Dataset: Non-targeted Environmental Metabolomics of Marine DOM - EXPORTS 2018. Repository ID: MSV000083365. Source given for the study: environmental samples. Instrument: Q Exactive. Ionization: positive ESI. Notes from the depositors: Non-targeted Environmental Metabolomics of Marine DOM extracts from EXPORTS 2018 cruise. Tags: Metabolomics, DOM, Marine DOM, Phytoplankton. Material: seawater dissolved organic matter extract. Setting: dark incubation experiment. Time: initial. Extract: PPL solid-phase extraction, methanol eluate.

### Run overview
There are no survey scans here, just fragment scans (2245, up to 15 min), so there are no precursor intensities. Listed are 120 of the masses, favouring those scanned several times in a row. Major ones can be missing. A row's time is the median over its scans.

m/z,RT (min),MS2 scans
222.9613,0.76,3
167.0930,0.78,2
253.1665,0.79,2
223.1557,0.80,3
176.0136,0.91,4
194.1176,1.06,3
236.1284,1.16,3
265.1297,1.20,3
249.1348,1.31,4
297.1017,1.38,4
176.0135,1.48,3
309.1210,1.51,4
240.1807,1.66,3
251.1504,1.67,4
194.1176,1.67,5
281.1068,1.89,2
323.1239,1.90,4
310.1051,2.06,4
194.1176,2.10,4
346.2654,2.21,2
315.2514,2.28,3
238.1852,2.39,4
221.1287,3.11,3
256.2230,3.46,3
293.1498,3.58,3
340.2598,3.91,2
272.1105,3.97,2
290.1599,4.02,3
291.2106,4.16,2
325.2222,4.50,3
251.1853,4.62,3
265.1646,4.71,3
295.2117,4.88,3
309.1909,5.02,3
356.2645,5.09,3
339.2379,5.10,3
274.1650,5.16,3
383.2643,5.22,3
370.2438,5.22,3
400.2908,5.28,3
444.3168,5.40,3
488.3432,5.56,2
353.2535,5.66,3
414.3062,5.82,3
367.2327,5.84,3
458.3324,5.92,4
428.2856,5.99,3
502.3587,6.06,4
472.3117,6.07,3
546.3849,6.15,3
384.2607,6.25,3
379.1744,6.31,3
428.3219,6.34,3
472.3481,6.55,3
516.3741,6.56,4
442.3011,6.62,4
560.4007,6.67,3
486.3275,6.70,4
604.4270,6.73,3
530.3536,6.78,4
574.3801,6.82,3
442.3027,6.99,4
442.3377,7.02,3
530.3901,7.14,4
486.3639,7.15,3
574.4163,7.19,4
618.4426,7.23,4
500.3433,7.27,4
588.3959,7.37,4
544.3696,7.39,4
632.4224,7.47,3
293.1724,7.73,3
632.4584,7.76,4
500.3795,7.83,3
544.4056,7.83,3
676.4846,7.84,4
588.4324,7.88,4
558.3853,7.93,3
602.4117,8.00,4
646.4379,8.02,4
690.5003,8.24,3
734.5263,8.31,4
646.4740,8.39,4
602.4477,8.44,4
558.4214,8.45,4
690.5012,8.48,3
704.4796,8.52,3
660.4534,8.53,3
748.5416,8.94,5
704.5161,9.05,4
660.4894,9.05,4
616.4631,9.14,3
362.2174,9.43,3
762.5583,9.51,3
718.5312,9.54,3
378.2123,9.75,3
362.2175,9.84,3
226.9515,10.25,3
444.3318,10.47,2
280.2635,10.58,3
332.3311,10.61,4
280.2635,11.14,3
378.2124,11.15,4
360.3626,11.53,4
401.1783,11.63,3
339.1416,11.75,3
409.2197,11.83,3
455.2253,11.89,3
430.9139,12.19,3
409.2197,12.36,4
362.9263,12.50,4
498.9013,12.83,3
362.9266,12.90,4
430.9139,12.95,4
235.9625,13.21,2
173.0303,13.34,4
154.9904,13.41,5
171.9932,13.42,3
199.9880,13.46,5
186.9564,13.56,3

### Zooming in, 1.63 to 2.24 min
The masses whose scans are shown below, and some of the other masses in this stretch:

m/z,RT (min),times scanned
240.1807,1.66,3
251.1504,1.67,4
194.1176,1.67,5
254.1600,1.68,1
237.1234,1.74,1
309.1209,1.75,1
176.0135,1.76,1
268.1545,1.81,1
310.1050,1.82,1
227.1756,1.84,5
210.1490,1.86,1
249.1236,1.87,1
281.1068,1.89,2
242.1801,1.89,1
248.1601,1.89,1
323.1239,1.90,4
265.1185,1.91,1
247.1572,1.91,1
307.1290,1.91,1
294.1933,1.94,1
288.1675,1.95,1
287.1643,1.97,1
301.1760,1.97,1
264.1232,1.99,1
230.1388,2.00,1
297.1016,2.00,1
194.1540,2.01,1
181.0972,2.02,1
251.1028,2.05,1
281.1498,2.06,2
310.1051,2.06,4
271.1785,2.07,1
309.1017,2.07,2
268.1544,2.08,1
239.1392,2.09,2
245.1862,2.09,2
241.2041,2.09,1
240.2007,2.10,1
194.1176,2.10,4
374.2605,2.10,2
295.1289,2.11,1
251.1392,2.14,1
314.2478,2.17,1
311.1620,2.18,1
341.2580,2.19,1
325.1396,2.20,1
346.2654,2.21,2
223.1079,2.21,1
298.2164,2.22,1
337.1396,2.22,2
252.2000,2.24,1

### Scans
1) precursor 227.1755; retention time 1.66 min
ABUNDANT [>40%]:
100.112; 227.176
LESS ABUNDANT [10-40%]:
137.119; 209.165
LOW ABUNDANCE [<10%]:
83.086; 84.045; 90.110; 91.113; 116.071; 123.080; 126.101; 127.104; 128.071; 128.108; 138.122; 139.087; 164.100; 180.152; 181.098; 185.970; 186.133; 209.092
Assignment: Assigned product ions: 209.165 C12H21N2O+, 100.112 C6H14N+. Ion C12H23N2O2+, likely [M+H]+ of C12H22N2O2; structure open.
Ranked candidates for C12H22N2O2 [M+H]+:
- 1,8-diazacyclotetradecane-2,7-dione, O=C1CCCCC(=O)NCCCCCCN1: 45%
- none of these: 55%

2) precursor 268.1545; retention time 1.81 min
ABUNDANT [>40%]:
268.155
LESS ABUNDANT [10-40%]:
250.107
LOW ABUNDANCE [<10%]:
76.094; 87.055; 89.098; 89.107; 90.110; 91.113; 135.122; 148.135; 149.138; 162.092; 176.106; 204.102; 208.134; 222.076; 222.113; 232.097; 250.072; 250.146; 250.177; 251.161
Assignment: Fragment formulas: 208.134 C12H18NO2+, 204.102 C12H14NO2+. Ion formula probably C14H22NO4+.

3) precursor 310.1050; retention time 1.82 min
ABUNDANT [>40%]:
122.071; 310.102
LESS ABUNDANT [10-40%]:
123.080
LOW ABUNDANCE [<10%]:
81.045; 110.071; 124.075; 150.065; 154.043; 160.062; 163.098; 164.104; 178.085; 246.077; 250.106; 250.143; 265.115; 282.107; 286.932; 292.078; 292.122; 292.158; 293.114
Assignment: Fragments with one fitting formula: 163.098 C8H11N4+, 122.071 C6H8N3+, 81.045 C4H5N2+.

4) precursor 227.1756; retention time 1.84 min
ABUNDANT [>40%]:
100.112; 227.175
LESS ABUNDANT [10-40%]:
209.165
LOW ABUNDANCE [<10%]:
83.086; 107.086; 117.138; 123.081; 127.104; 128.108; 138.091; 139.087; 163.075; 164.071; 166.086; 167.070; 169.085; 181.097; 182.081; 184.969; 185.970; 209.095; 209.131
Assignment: Fragment formulas: 209.165 C12H21N2O+, 100.112 C6H14N+. Composition C12H23N2O2+; not identified further.

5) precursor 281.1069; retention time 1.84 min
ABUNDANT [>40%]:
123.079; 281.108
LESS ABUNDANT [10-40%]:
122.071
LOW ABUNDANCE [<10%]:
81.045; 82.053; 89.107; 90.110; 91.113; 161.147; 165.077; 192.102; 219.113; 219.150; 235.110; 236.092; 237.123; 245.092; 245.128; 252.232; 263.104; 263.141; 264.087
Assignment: Assigned product ions: 165.077 C7H9N4O+, 122.071 C6H8N3+, 81.045 C4H5N2+. Ion formula probably C12H17N4O2S+.
Ranked candidates:
- Cc1ncc(Cn2c(C)c(CCO)sc2=O)c(N)n1 as [M+H]+: 37%
- Cc1ncc(C[n+]2csc(C(O)CO)c2C)c(N)n1 as [M]+: 9%
- none of these: 54%

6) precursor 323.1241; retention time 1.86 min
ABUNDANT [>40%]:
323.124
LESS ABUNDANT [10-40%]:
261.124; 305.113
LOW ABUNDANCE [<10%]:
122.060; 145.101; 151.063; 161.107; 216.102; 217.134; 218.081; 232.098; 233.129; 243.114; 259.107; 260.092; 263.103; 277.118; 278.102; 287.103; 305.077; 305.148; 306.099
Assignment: Assigned product ions: 305.113 C15H17N2O5+, 287.103 C15H15N2O4+, 277.118 C14H17N2O4+, 261.124 C14H17N2O3+. Composition C15H19N2O6+; not identified further.

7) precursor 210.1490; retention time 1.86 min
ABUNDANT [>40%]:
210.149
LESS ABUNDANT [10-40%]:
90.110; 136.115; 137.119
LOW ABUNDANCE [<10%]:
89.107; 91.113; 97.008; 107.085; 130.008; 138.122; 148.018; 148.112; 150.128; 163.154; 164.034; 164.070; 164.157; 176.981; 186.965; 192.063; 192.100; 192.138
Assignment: Assigned ions: 150.128 C10H16N+, 148.112 C10H14N+, 107.085 C8H11+. Ion formula probably C12H20NO2+.

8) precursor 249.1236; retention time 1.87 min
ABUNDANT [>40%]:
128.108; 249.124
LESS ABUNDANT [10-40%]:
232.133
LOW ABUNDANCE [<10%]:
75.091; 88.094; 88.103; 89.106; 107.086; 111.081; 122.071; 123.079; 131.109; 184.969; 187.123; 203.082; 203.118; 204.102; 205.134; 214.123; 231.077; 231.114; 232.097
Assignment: Assigned product ions: 231.114 C13H15N2O2+, 128.108 C7H14NO+. Ion formula probably C13H17N2O3+.

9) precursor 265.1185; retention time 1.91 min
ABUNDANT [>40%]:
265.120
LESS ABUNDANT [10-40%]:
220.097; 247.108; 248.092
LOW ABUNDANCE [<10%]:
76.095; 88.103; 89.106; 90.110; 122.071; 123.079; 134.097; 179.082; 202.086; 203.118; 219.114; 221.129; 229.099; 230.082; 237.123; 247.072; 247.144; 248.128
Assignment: Peaks explained: 248.092 C13H14NO4+, 247.108 C13H15N2O3+, 230.082 C13H12NO3+, 220.097 C12H14NO3+. Composition C13H17N2O4+; not identified further.

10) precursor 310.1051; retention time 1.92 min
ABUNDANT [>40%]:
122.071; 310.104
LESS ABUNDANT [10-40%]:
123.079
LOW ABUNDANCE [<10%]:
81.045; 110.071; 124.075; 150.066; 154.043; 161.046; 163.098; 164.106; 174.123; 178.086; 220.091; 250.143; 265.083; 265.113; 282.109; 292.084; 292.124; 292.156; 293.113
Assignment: Fragments with one fitting formula: 122.071 C6H8N3+, 81.045 C4H5N2+.

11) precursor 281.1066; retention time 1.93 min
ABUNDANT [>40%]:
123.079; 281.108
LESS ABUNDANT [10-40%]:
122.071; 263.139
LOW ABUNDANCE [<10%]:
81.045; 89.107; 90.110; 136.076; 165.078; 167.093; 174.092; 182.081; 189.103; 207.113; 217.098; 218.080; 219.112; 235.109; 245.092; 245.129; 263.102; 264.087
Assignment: Peaks explained: 165.078 C7H9N4O+, 122.071 C6H8N3+. Ion C12H17N4O2S+, likely [M+H]+ of C12H16N4O2S; structure open.
Ranked candidates:
- Cc1ncc(Cn2c(C)c(CCO)sc2=O)c(N)n1 as [M+H]+: 37%
- Cc1ncc(C[n+]2csc(C(O)CO)c2C)c(N)n1 as [M]+: 9%
- none of these: 54%

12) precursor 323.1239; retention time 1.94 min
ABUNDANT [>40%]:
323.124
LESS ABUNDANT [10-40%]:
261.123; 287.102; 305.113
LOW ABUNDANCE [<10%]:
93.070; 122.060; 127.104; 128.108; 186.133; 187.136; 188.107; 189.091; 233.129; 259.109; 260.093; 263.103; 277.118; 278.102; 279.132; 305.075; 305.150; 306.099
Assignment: Fragments: 305.113 C15H17N2O5+, 287.102 C15H15N2O4+, 277.118 C14H17N2O4+, 261.123 C14H17N2O3+, 260.093 C14H14NO4+, 122.060 C7H8NO+. Composition C15H19N2O6+; not identified further.

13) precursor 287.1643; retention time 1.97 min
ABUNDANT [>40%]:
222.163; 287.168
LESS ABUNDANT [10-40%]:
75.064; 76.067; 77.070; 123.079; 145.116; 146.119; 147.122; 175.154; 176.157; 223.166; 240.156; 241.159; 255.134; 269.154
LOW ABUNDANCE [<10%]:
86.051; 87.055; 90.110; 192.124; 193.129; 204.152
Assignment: Neutral losses: H2O to 269.154.

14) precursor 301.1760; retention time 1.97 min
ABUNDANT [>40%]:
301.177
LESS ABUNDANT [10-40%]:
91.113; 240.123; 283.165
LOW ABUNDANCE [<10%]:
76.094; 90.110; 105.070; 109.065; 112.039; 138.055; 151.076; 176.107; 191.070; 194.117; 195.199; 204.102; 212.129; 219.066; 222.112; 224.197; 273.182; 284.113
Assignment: Assigned ions: 283.165 C14H23N2O4+, 240.123 C12H18NO4+. Ion formula probably C14H25N2O5+.

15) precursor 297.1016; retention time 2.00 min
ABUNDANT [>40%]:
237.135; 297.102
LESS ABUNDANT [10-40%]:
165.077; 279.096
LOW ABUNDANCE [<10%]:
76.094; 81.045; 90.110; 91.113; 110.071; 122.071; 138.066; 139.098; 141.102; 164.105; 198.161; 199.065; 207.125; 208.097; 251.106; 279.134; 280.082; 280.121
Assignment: Formula candidates: C12H17N4O3S+, score 0.40. Fragments with one fitting formula: 141.102 C7H13N2O+, 139.098 C6H11N4+, 138.066 C6H8N3O+, 122.071 C6H8N3+.

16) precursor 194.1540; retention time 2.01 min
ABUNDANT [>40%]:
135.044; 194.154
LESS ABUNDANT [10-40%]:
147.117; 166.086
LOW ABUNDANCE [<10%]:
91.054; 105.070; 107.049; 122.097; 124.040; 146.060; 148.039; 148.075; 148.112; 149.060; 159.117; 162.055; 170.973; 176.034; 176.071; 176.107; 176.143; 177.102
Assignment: Ion formula probably C12H20NO+.

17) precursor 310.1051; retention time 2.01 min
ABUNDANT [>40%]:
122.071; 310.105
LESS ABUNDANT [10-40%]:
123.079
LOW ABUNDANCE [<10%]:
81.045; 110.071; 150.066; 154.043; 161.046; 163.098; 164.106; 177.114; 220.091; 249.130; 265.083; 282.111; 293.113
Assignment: Ion C13H17N4O3S+, likely [M+H]+ of C13H16N4O3S; structure open. The selected precursor is its M+1 isotope peak.

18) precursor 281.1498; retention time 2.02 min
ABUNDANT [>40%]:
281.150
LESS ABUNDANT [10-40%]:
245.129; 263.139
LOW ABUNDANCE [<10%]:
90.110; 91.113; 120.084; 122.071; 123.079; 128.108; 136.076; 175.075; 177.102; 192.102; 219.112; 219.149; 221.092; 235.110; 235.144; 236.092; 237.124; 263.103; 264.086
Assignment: Fragments: 263.139 C14H19N2O3+, 245.129 C14H17N2O2+, 221.092 C11H13N2O3+. Composition C14H21N2O4+; not identified further.
Ranked candidates for C14H20N2O4 [M+H]+:
- NCCCC(NC(Cc1ccccc1)C(=O)O)C(=O)O: 15%
- 2,5-bis(propylamino)terephthalic acid, CCCNc1cc(C(=O)O)c(NCCC)cc1C(=O)O: 9%
- none of these: 76%

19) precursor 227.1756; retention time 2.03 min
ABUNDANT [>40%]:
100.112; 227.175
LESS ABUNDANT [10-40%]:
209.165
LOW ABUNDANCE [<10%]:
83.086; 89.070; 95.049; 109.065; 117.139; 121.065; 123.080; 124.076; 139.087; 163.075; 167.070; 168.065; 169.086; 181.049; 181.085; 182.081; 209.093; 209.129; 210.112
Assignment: Assigned product ions: 209.165 C12H21N2O+, 100.112 C6H14N+, 83.086 C6H11+. Composition C12H23N2O2+; not identified further.

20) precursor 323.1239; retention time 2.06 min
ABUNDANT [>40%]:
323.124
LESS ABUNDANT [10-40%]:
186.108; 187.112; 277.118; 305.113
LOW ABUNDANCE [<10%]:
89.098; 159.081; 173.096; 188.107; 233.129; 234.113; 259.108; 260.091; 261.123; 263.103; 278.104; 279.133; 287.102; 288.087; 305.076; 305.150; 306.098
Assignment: Fragments: 305.113 C15H17N2O5+, 187.112 C13H15O+. Composition C15H19N2O6+; not identified further.

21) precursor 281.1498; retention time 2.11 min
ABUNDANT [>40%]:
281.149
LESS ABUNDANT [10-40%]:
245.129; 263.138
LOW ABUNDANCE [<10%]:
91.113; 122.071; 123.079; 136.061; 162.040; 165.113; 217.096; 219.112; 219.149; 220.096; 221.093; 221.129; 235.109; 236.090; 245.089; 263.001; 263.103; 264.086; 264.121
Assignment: Composition C14H21N2O4+; not identified further. A better scan would help confirm this.

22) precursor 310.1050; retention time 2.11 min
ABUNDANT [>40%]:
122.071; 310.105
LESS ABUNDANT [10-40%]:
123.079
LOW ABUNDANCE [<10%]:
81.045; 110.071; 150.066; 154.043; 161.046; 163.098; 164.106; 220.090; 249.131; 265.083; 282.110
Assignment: Ion C13H17N4O3S+, likely [M+H]+ of C13H16N4O3S; structure open. The selected precursor is its M+1 isotope peak.

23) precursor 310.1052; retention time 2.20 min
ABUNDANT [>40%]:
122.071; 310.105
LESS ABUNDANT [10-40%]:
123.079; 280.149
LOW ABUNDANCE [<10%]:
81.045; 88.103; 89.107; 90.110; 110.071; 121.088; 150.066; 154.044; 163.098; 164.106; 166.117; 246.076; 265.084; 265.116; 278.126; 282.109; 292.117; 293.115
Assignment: Fragments with one fitting formula: 122.071 C6H8N3+, 81.045 C4H5N2+.

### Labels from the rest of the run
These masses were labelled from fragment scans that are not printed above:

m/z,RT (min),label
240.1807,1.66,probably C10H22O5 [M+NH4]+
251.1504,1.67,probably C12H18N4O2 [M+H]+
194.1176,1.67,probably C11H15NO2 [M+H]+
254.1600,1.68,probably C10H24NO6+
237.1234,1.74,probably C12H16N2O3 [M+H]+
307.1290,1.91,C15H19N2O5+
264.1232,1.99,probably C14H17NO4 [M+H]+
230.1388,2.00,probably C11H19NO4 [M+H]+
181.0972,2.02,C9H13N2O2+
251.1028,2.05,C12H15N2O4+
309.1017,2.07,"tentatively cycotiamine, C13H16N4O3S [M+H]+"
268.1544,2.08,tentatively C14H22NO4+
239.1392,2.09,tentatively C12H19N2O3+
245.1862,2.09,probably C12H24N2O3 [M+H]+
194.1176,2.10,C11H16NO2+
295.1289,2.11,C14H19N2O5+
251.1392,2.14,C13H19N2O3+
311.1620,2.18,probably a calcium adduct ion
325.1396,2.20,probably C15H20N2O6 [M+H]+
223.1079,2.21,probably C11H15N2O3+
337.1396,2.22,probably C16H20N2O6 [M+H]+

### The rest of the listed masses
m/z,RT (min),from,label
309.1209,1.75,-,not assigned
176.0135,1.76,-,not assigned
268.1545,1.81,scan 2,tentatively C14H22NO4+
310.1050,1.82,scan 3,not assigned
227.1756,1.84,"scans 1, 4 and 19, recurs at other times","probably C12H22N2O2 [M+H]+ (perhaps background, or a peak's tail)"
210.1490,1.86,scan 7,tentatively C12H20NO2+
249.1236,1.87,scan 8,tentatively C13H17N2O3+
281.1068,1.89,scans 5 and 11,probably C12H16N4O2S [M+H]+
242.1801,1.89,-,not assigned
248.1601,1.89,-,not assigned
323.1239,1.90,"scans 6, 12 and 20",C15H19N2O6+
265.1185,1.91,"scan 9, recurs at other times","C13H17N2O4+ (perhaps background, or a peak's tail)"
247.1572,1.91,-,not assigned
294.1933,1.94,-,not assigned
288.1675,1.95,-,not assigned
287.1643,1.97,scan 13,not assigned
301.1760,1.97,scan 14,tentatively C14H25N2O5+
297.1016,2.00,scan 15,not assigned
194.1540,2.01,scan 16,tentatively C12H20NO+
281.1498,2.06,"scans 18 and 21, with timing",probably [M+NH4]+ of the molecule that gives 264.1232 (C14H17NO4)
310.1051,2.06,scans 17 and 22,perhaps an isotope peak of C13H17N4O3S+
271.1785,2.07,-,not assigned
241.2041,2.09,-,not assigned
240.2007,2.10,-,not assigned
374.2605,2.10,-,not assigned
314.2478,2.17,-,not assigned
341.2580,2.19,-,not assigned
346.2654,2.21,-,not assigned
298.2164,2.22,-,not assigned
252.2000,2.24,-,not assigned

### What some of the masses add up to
- At 1.99 min, 2 masses probably come from one molecule, C14H17NO4: 264.1232 [M+H]+ and 281.1498 [M+NH4]+.